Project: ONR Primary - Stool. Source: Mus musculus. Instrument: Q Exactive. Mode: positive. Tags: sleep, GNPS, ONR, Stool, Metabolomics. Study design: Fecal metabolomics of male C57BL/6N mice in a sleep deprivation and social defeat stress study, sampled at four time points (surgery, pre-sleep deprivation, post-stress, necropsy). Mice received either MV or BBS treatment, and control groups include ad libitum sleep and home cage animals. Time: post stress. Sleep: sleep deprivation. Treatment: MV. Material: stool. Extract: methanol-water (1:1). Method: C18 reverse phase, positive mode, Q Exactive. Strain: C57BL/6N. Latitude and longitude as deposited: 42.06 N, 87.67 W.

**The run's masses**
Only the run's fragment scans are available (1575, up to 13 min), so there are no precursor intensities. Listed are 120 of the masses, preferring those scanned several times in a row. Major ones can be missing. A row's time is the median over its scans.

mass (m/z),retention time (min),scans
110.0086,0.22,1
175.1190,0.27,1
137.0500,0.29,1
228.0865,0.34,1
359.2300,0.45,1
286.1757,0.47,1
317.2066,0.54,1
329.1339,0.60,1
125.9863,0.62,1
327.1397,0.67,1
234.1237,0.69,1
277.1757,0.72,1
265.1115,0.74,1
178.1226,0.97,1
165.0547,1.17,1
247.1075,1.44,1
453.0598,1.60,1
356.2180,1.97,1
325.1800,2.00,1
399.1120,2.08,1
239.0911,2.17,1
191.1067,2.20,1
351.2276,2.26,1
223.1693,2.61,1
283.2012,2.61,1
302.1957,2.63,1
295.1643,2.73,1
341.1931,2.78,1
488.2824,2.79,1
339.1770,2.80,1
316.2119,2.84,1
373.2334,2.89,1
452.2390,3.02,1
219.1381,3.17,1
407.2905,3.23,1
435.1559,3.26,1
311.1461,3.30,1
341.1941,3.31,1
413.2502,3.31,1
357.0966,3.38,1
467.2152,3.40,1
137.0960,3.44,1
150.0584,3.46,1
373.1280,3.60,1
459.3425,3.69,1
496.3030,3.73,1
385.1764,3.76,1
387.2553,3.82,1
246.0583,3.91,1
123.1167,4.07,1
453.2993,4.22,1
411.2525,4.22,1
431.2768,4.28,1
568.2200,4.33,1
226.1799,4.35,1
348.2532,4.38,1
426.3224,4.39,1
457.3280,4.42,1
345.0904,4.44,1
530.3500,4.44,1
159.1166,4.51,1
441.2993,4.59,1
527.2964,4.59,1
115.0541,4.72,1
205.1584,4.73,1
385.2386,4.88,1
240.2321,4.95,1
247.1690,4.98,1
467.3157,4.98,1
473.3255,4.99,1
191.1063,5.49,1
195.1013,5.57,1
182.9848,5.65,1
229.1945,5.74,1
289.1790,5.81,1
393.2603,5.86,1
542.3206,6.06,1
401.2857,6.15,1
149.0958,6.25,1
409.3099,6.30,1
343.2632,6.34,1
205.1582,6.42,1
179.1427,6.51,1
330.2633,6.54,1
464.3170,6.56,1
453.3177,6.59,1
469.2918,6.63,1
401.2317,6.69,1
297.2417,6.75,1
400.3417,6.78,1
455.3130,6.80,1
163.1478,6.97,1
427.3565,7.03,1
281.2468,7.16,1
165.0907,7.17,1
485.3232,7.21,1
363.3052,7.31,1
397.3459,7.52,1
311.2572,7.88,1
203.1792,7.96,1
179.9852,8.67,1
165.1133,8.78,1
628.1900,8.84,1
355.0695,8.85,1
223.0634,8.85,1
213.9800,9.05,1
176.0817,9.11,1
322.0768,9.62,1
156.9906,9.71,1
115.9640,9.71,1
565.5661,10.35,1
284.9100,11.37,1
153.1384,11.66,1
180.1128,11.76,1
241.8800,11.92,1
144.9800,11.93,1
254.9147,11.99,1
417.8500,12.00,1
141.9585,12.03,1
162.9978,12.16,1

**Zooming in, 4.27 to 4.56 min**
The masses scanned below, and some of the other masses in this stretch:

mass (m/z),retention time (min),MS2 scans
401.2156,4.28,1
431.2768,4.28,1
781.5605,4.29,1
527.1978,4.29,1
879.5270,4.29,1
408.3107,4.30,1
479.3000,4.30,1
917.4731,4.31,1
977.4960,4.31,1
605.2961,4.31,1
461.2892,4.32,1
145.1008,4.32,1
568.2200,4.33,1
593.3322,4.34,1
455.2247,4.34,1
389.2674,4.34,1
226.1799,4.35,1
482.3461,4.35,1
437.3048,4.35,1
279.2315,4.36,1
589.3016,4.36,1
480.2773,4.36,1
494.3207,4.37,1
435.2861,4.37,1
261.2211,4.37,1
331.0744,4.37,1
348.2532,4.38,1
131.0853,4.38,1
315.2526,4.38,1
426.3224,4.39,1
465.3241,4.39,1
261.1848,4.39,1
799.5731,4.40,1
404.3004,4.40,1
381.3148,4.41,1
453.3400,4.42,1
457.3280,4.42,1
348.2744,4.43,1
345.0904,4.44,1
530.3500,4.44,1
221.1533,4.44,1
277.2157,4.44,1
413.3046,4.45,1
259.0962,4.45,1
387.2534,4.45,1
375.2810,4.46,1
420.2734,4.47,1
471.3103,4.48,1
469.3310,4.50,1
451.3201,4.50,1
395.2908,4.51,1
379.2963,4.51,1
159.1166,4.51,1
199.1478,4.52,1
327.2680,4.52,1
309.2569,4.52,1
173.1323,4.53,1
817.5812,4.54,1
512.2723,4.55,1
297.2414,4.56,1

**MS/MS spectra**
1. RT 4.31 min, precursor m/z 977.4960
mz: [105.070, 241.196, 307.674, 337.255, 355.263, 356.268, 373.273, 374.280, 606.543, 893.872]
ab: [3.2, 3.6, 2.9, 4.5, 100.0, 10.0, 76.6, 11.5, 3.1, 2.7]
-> The ion is C48H81O16S2+. Class: Steroids and steroid derivatives.
Fragment ions:
- 337.255 C21H37OS+
- 355.263 C24H35O2+
- 373.273 C24H37O3+
- 374.280 C24H38O3+•
Ranked candidates for C24H40O8S [2M+H]+:
- Cholic acid 3-sulfate, CC(CCC(=O)O)C1CCC2C3C(O)CC4CC(OS(=O)(=O)O)CCC4(C)C3CC(O)C12C 13%
- not listed 87%

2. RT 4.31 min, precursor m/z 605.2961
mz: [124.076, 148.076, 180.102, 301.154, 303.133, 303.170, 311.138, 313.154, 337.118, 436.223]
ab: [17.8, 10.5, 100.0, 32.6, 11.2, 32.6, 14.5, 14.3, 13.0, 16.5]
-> Likely formula C33H40N4O7 ([M+H]+, ion C33H41N4O7+). Class: Tetrapyrroles and derivatives.
Fragment ions:
- 124.076 C7H10NO+
- 148.076 C9H10NO+
- 180.102 C10H14NO2+
- 301.154 C17H21N2O3+
- 303.133 C16H19N2O4+
- 303.170 C17H23N2O3+
- 311.138 C18H19N2O3+
- 313.154 C18H21N2O3+
- 337.118 C19H17N2O4+
- 436.223 C25H30N3O4+

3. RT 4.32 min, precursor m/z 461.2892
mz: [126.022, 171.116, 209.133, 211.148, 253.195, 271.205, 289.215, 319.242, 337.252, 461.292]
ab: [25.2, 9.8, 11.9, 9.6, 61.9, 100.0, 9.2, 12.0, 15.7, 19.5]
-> Level 4: C27H41O6+.
Fragment ions:
- 171.116 C13H15+
- 209.133 C16H17+
- 211.148 C16H19+
- 253.195 C19H25+
- 271.205 C19H27O+
- 289.215 C19H29O2+
- 319.242 C24H31+
- 337.252 C24H33O+
- 461.292 C27H41O6+ (precursor)

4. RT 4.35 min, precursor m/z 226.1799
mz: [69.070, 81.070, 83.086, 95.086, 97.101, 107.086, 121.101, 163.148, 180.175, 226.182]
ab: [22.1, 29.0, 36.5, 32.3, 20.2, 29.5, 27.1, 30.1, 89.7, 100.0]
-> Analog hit: FA 13:1;O2 | [M+H-H2O]+ | delta -0.9840 | +HN -O. That gives C13H24NO2+. The formula is firmer than the structure.
Fragment ions:
- 69.070 C5H9+
- 81.070 C6H9+
- 83.086 C6H11+
- 95.086 C7H11+
- 97.101 C7H13+
- 107.086 C8H11+
- 121.101 C9H13+
- 163.148 C12H19+ loss of CH5NO2
- 180.175 C12H22N+ loss of CH2O2
- 226.182 C13H24NO2+ (precursor)

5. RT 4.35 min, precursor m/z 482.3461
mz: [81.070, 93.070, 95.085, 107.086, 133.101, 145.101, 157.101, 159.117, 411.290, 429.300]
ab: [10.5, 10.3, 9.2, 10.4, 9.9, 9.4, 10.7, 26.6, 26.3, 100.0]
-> The ion is C27H48NO6+.
Fragment ions:
- 81.070 C6H9+
- 93.070 C7H9+
- 95.085 C7H11+
- 107.086 C8H11+
- 133.101 C10H13+
- 145.101 C11H13+
- 157.101 C12H13+
- 159.117 C12H15+
- 411.290 C27H39O3+
- 429.300 C27H41O4+ loss of 2 H2O + NH3

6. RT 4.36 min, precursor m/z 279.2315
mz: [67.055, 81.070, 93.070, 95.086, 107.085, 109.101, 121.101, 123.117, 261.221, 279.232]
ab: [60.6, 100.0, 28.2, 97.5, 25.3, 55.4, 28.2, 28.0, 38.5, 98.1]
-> The ion is C18H31O2+.
Fragment ions:
- 67.055 C5H7+
- 81.070 C6H9+
- 93.070 C7H9+
- 95.086 C7H11+
- 107.085 C8H11+
- 109.101 C8H13+
- 121.101 C9H13+
- 123.117 C9H15+
- 261.221 C18H29O+ loss of H2O
- 279.232 C18H31O2+ (precursor)

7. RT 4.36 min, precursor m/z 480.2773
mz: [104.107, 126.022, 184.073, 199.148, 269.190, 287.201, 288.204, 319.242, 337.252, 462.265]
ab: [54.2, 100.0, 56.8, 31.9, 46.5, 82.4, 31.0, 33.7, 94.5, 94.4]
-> Precursor ion composition C26H42NO5S+; no structure assigned.
Fragment ions:
- 104.107 C5H14NO+
- 126.022 C2H8NO3S+
- 199.148 C15H19+
- 269.190 C19H25O+
- 287.201 C19H27O2+
- 319.242 C24H31+
- 337.252 C24H33O+
- 462.265 C26H40NO4S+ loss of H2O

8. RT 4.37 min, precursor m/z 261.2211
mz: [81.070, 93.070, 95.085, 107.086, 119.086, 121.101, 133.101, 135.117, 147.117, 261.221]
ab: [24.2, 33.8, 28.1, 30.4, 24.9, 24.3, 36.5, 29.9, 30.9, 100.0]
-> The ion is C18H29O+.
Fragment ions:
- 81.070 C6H9+
- 93.070 C7H9+
- 95.085 C7H11+
- 107.086 C8H11+
- 119.086 C9H11+
- 121.101 C9H13+
- 133.101 C10H13+
- 135.117 C10H15+
- 147.117 C11H15+
- 261.221 C18H29O+ (precursor)

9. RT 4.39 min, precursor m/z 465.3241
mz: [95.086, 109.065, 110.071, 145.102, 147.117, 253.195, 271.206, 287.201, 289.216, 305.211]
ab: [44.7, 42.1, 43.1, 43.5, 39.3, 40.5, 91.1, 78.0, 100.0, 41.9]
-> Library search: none. No formula scored well. Low-mass fragments fit 147.117 C11H15+, 145.102 C11H13+, 110.071 C5H8N3+, 109.065 C7H9O+, 95.086 C7H11+. Commonly read as 110.071 (histidine immonium), though other structures fit.

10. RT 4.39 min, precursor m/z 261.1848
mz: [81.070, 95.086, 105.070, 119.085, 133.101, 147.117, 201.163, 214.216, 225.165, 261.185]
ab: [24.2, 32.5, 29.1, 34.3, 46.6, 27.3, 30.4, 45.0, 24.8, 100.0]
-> The ion is C17H25O2+.
Fragment ions:
- 81.070 C6H9+
- 95.086 C7H11+
- 105.070 C8H9+
- 119.085 C9H11+
- 133.101 C10H13+
- 147.117 C11H15+
- 201.163 C15H21+ loss of C2H4O2
- 225.165 C17H21+ loss of 2 H2O
- 261.185 C17H25O2+ (precursor)

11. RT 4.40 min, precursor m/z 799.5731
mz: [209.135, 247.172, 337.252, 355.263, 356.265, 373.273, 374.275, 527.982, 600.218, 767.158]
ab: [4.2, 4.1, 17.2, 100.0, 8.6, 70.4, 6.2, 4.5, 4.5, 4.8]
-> Tentative composition C48H79O9+. This ion alone may not settle the call.
Fragment ions:
- 337.252 C24H33O+
- 355.263 C24H35O2+
- 373.273 C24H37O3+

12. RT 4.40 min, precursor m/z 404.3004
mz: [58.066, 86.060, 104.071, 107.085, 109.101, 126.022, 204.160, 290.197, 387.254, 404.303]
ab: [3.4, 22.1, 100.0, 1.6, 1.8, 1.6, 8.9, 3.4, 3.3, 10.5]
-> Tentative composition C21H42NO6+. The call may need more than this one scan.
Fragment ions:
- 86.060 C4H8NO+
- 104.071 C4H10NO2+
- 204.160 C10H22NO3+
- 404.303 C21H42NO6+ (precursor)

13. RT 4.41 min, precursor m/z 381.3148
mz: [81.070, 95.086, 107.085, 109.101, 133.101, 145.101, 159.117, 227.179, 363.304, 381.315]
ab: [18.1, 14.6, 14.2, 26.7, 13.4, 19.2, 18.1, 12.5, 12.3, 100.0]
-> The ion is C27H41O+. Class: Steroids and steroid derivatives.
Fragment ions:
- 81.070 C6H9+
- 95.086 C7H11+
- 107.085 C8H11+
- 109.101 C8H13+
- 133.101 C10H13+
- 145.101 C11H13+
- 159.117 C12H15+
- 227.179 C17H23+
- 363.304 C27H39+ loss of H2O
- 381.315 C27H41O+ (precursor)

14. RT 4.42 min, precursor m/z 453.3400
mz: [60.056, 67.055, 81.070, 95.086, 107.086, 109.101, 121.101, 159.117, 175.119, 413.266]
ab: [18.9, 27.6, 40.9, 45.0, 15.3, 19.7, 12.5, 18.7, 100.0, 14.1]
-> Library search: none. No formula scored well. Low-mass fragments fit 159.117 C12H15+, 121.101 C9H13+, 109.101 C8H13+, 107.086 C8H11+, 95.086 C7H11+, 81.070 C6H9+, 67.055 C5H7+.

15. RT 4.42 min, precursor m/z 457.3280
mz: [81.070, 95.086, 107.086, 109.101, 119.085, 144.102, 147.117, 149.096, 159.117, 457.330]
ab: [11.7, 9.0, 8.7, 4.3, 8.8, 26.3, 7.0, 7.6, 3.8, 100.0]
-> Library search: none. Candidate ion formulas, none certain: C24H45N2O6+ 0.15. Low-mass fragments fit 159.117 C12H15+, 149.096 C10H13O+, 147.117 C11H15+, 144.102 C7H14NO2+, 119.085 C9H11+, 109.101 C8H13+, 107.086 C8H11+, 95.086 C7H11+, 81.070 C6H9+.

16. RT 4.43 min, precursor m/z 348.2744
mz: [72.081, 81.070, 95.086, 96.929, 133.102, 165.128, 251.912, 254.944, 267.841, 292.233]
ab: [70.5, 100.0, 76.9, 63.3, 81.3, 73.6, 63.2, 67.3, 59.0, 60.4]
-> Tentative composition C18H38NO5+.

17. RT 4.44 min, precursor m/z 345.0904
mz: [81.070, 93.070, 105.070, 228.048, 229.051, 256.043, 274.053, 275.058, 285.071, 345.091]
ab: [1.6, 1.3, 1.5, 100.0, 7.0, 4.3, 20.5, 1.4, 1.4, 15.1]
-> Likely formula C17H16N2O4S ([M+H]+, ion C17H17N2O4S+). This scan alone may not settle the call.
Fragment ions:
- 228.048 C13H10NOS+
- 256.043 C14H10NO2S+ loss of C3H7NO2
- 274.053 C14H12NO3S+ loss of C3H5NO
- 345.091 C17H17N2O4S+ (precursor)

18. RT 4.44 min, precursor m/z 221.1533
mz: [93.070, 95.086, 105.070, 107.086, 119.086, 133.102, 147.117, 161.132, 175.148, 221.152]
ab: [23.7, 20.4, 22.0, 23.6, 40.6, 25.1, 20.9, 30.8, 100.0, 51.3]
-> The ion is C14H21O2+.
Fragment ions:
- 93.070 C7H9+
- 95.086 C7H11+
- 105.070 C8H9+
- 107.086 C8H11+
- 119.086 C9H11+
- 133.102 C10H13+ loss of C4H8O2
- 147.117 C11H15+ loss of C3H6O2
- 161.132 C12H17+ loss of C2H4O2
- 175.148 C13H19+ loss of CH2O2
- 221.152 C14H21O2+ (precursor)

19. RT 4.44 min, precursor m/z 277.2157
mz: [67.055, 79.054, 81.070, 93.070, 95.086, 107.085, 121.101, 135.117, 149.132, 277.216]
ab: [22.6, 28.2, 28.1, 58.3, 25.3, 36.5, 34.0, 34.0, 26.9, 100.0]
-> The ion is C18H29O2+.
Fragment ions:
- 67.055 C5H7+
- 79.054 C6H7+
- 81.070 C6H9+
- 93.070 C7H9+
- 95.086 C7H11+
- 107.085 C8H11+
- 121.101 C9H13+
- 135.117 C10H15+
- 149.132 C11H17+
- 277.216 C18H29O2+ (precursor)

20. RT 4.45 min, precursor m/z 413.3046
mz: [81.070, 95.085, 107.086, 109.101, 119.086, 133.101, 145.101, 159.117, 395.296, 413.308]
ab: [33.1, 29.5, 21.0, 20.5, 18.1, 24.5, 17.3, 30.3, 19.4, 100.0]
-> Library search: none. No formula scored well. Losses from the precursor: H2O to 395.296. Low-mass fragments fit 159.117 C12H15+, 145.101 C11H13+, 133.101 C10H13+, 119.086 C9H11+, 109.101 C8H13+, 107.086 C8H11+, 95.085 C7H11+, 81.070 C6H9+.

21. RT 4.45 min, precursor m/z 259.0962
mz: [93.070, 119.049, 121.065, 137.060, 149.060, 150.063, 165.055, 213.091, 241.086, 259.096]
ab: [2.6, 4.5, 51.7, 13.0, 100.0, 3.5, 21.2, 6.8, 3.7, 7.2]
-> [M+H]+ of C15H14O4: O-Desmethylangolensin, CC(C(=O)c1ccc(O)cc1O)c1ccc(O)cc1. Class: Stilbenes.
Fragment ions:
- 119.049 C8H7O+
- 121.065 C8H9O+
- 137.060 C8H9O2+
- 149.060 C9H9O2+
- 165.055 C9H9O3+ loss of C6H6O
- 213.091 C14H13O2+ loss of CH2O2
- 259.096 C15H15O4+ (precursor)
Ranked candidates for C15H14O4 [M+H]+:
- O-Desmethylangolensin, CC(C(=O)c1ccc(O)cc1O)c1ccc(O)cc1 97%
- not listed 3%

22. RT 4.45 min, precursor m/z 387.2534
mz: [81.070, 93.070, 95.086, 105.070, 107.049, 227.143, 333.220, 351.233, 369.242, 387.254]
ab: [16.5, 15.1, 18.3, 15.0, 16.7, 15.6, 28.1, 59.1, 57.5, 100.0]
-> The ion is C24H35O4+. Class: Steroids and steroid derivatives.
Fragment ions:
- 81.070 C6H9+
- 93.070 C7H9+
- 95.086 C7H11+
- 105.070 C8H9+
- 107.049 C7H7O+
- 227.143 C16H19O+
- 333.220 C24H29O+ loss of 3 H2O
- 369.242 C24H33O3+ loss of H2O
- 387.254 C24H35O4+ (precursor)

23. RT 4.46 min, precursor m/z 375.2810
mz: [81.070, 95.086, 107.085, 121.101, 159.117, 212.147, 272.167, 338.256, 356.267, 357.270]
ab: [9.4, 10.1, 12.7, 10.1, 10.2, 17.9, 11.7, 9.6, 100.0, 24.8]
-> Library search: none. No formula scored well. Low-mass fragments fit 159.117 C12H15+, 121.101 C9H13+, 107.085 C8H11+, 95.086 C7H11+, 81.070 C6H9+.

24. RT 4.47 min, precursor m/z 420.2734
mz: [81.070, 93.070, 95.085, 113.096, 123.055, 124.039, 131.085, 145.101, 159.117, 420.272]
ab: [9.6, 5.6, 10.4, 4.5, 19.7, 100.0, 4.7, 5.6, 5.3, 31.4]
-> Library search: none. Candidate ion formulas, none certain: C24H38NO5+ 0.87. Assuming C24H38NO5+: peaks explained: 159.117 C12H15+, 145.101 C11H13+, 131.085 C10H11+, 113.096 C7H13O+, 95.085 C7H11+, 93.070 C7H9+, 81.070 C6H9+.

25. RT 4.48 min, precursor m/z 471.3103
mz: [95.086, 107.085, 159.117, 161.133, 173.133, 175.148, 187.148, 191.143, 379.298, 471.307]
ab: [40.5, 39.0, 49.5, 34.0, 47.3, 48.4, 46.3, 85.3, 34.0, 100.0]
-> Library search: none. No formula scored well. Low-mass fragments fit 173.133 C13H17+, 161.133 C12H17+, 159.117 C12H15+, 107.085 C8H11+, 95.086 C7H11+.

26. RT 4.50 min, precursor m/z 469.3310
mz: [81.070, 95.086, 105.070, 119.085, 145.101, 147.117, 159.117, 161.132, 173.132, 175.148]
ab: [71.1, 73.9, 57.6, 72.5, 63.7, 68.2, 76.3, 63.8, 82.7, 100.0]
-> Precursor ion composition C30H45O4+; no structure assigned.
Fragment ions:
- 81.070 C6H9+
- 95.086 C7H11+
- 105.070 C8H9+
- 119.085 C9H11+
- 145.101 C11H13+
- 147.117 C11H15+
- 159.117 C12H15+
- 161.132 C12H17+
- 173.132 C13H17+
- 175.148 C13H19+

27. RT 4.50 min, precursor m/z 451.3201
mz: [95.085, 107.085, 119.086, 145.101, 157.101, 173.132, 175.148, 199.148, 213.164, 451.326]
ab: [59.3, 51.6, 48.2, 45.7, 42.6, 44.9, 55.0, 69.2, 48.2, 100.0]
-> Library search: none. No formula scored well. Low-mass fragments fit 173.132 C13H17+, 157.101 C12H13+, 145.101 C11H13+, 119.086 C9H11+, 107.085 C8H11+, 95.085 C7H11+.

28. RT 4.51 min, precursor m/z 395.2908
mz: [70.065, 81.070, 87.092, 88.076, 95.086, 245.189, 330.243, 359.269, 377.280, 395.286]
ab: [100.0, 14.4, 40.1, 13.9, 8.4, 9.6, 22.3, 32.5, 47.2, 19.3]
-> Likely formula C22H38N2O4 ([M+H]+, ion C22H39N2O4+).
Fragment ions:
- 70.065 C4H8N+
- 81.070 C6H9+
- 87.092 C4H11N2+
- 88.076 C4H10NO+
- 95.086 C7H11+
- 245.189 C17H25O+
- 330.243 C21H32NO2+
- 359.269 C22H35N2O2+ loss of 2 H2O
- 377.280 C22H37N2O3+ loss of H2O
- 395.286 C22H39N2O4+ (precursor)

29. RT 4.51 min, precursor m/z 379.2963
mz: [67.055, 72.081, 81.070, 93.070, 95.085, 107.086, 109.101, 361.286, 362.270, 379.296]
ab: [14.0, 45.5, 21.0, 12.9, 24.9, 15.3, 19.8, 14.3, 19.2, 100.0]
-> The ion is C22H39N2O3+.
Fragment ions:
- 67.055 C5H7+
- 72.081 C4H10N+
- 81.070 C6H9+
- 93.070 C7H9+
- 95.085 C7H11+
- 107.086 C8H11+
- 109.101 C8H13+
- 361.286 C22H37N2O2+ loss of H2O
- 362.270 C22H36NO3+ loss of NH3
- 379.296 C22H39N2O3+ (precursor)

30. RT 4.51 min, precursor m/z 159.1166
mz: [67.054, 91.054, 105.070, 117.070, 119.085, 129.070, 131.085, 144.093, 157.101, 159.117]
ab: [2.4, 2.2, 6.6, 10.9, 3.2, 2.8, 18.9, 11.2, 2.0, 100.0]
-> The ion is C12H15+.
Fragment ions:
- 67.054 C5H7+ loss of C7H8
- 91.054 C7H7+ loss of C5H8
- 105.070 C8H9+ loss of C4H6
- 117.070 C9H9+ loss of C3H6
- 119.085 C9H11+ loss of C3H4
- 129.070 C10H9+ loss of C2H6
- 131.085 C10H11+ loss of C2H4
- 144.093 C11H12+•
- 159.117 C12H15+ (precursor)

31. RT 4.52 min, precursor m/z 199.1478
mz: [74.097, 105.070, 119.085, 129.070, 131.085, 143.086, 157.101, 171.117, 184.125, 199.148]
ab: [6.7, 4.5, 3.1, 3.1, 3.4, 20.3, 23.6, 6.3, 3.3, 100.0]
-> The ion is C15H19+.
Fragment ions:
- 105.070 C8H9+ loss of C7H10
- 119.085 C9H11+ loss of C6H8
- 129.070 C10H9+ loss of C5H10
- 131.085 C10H11+ loss of C5H8
- 143.086 C11H11+ loss of C4H8
- 157.101 C12H13+ loss of C3H6
- 171.117 C13H15+ loss of C2H4
- 184.125 C14H16+•
- 199.148 C15H19+ (precursor)

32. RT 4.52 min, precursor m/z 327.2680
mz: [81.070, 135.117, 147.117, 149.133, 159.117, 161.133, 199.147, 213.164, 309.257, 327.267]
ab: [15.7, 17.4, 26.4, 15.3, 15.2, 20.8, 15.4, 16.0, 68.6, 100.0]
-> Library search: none. No formula scored well. Losses from the precursor: H2O to 309.257. Low-mass fragments fit 161.133 C12H17+, 159.117 C12H15+, 149.133 C11H17+, 147.117 C11H15+, 135.117 C10H15+, 81.070 C6H9+.

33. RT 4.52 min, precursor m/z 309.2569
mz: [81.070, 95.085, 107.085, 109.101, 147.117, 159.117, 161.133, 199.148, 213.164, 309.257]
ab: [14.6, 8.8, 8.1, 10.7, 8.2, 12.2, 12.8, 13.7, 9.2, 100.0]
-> The ion is C23H33+. This ion alone may not settle the call.
Fragment ions:
- 81.070 C6H9+
- 95.085 C7H11+
- 107.085 C8H11+
- 109.101 C8H13+
- 147.117 C11H15+
- 159.117 C12H15+
- 161.133 C12H17+
- 199.148 C15H19+
- 213.164 C16H21+ loss of C7H12
- 309.257 C23H33+ (precursor)

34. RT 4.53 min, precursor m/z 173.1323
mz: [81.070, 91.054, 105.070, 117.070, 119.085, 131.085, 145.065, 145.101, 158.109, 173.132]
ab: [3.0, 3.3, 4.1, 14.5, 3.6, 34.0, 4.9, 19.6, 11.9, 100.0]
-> The ion is C13H17+.
Fragment ions:
- 81.070 C6H9+ loss of C7H8
- 91.054 C7H7+ loss of C6H10
- 105.070 C8H9+ loss of C5H8
- 117.070 C9H9+ loss of C4H8
- 119.085 C9H11+ loss of C4H6
- 131.085 C10H11+ loss of C3H6
- 145.101 C11H13+ loss of C2H4
- 158.109 C12H14+•
- 173.132 C13H17+ (precursor)

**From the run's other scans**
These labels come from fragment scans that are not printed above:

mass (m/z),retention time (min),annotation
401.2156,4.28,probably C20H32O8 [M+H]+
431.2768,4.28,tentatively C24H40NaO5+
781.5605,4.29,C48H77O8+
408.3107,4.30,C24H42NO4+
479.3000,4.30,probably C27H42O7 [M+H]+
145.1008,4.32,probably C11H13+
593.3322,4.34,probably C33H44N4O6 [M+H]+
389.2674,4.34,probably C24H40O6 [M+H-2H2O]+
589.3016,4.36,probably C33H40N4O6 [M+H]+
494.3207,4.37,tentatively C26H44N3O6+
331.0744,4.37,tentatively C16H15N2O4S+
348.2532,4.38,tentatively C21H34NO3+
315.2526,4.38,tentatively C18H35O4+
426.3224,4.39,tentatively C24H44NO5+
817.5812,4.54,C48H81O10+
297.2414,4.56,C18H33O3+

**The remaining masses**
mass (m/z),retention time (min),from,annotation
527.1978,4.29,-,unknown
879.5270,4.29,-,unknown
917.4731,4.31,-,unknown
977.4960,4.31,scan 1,C48H81O16S2+
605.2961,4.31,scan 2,probably C33H40N4O7 [M+H]+
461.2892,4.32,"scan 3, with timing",probably [M+H-H2O]+ of the molecule that gives 479.3000 (C27H42O7)
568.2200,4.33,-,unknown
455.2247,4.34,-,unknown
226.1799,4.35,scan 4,C13H24NO2+
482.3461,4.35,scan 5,C27H48NO6+
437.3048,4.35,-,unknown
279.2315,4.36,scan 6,C18H31O2+
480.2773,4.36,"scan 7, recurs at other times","C26H42NO5S+ (perhaps background, or a peak's tail)"
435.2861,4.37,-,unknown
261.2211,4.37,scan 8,C18H29O+
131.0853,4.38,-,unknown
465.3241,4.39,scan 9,unknown
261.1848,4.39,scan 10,C17H25O2+
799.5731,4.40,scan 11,tentatively C48H79O9+
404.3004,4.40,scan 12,tentatively C21H42NO6+
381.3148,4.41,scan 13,C27H41O+
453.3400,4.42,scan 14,unknown
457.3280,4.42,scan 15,unknown
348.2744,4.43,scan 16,tentatively C18H38NO5+
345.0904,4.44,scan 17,probably C17H16N2O4S [M+H]+
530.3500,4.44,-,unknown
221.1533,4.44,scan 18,C14H21O2+
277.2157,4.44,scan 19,C18H29O2+
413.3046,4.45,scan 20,unknown
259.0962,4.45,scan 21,"O-Desmethylangolensin, C15H14O4 [M+H]+"
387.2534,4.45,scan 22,C24H35O4+
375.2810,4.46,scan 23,unknown
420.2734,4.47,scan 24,unknown
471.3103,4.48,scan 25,unknown
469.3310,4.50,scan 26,C30H45O4+
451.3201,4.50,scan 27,unknown
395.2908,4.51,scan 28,probably C22H38N2O4 [M+H]+
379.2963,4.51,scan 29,C22H39N2O3+
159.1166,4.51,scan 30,C12H15+
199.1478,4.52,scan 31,C15H19+
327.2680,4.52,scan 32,unknown
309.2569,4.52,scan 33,probably C23H33+
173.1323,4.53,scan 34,C13H17+
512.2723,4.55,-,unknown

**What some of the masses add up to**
- At 4.30 min, 2 masses probably come from one molecule, C27H42O7: 479.3000 [M+H]+ and 461.2892 [M+H-H2O]+.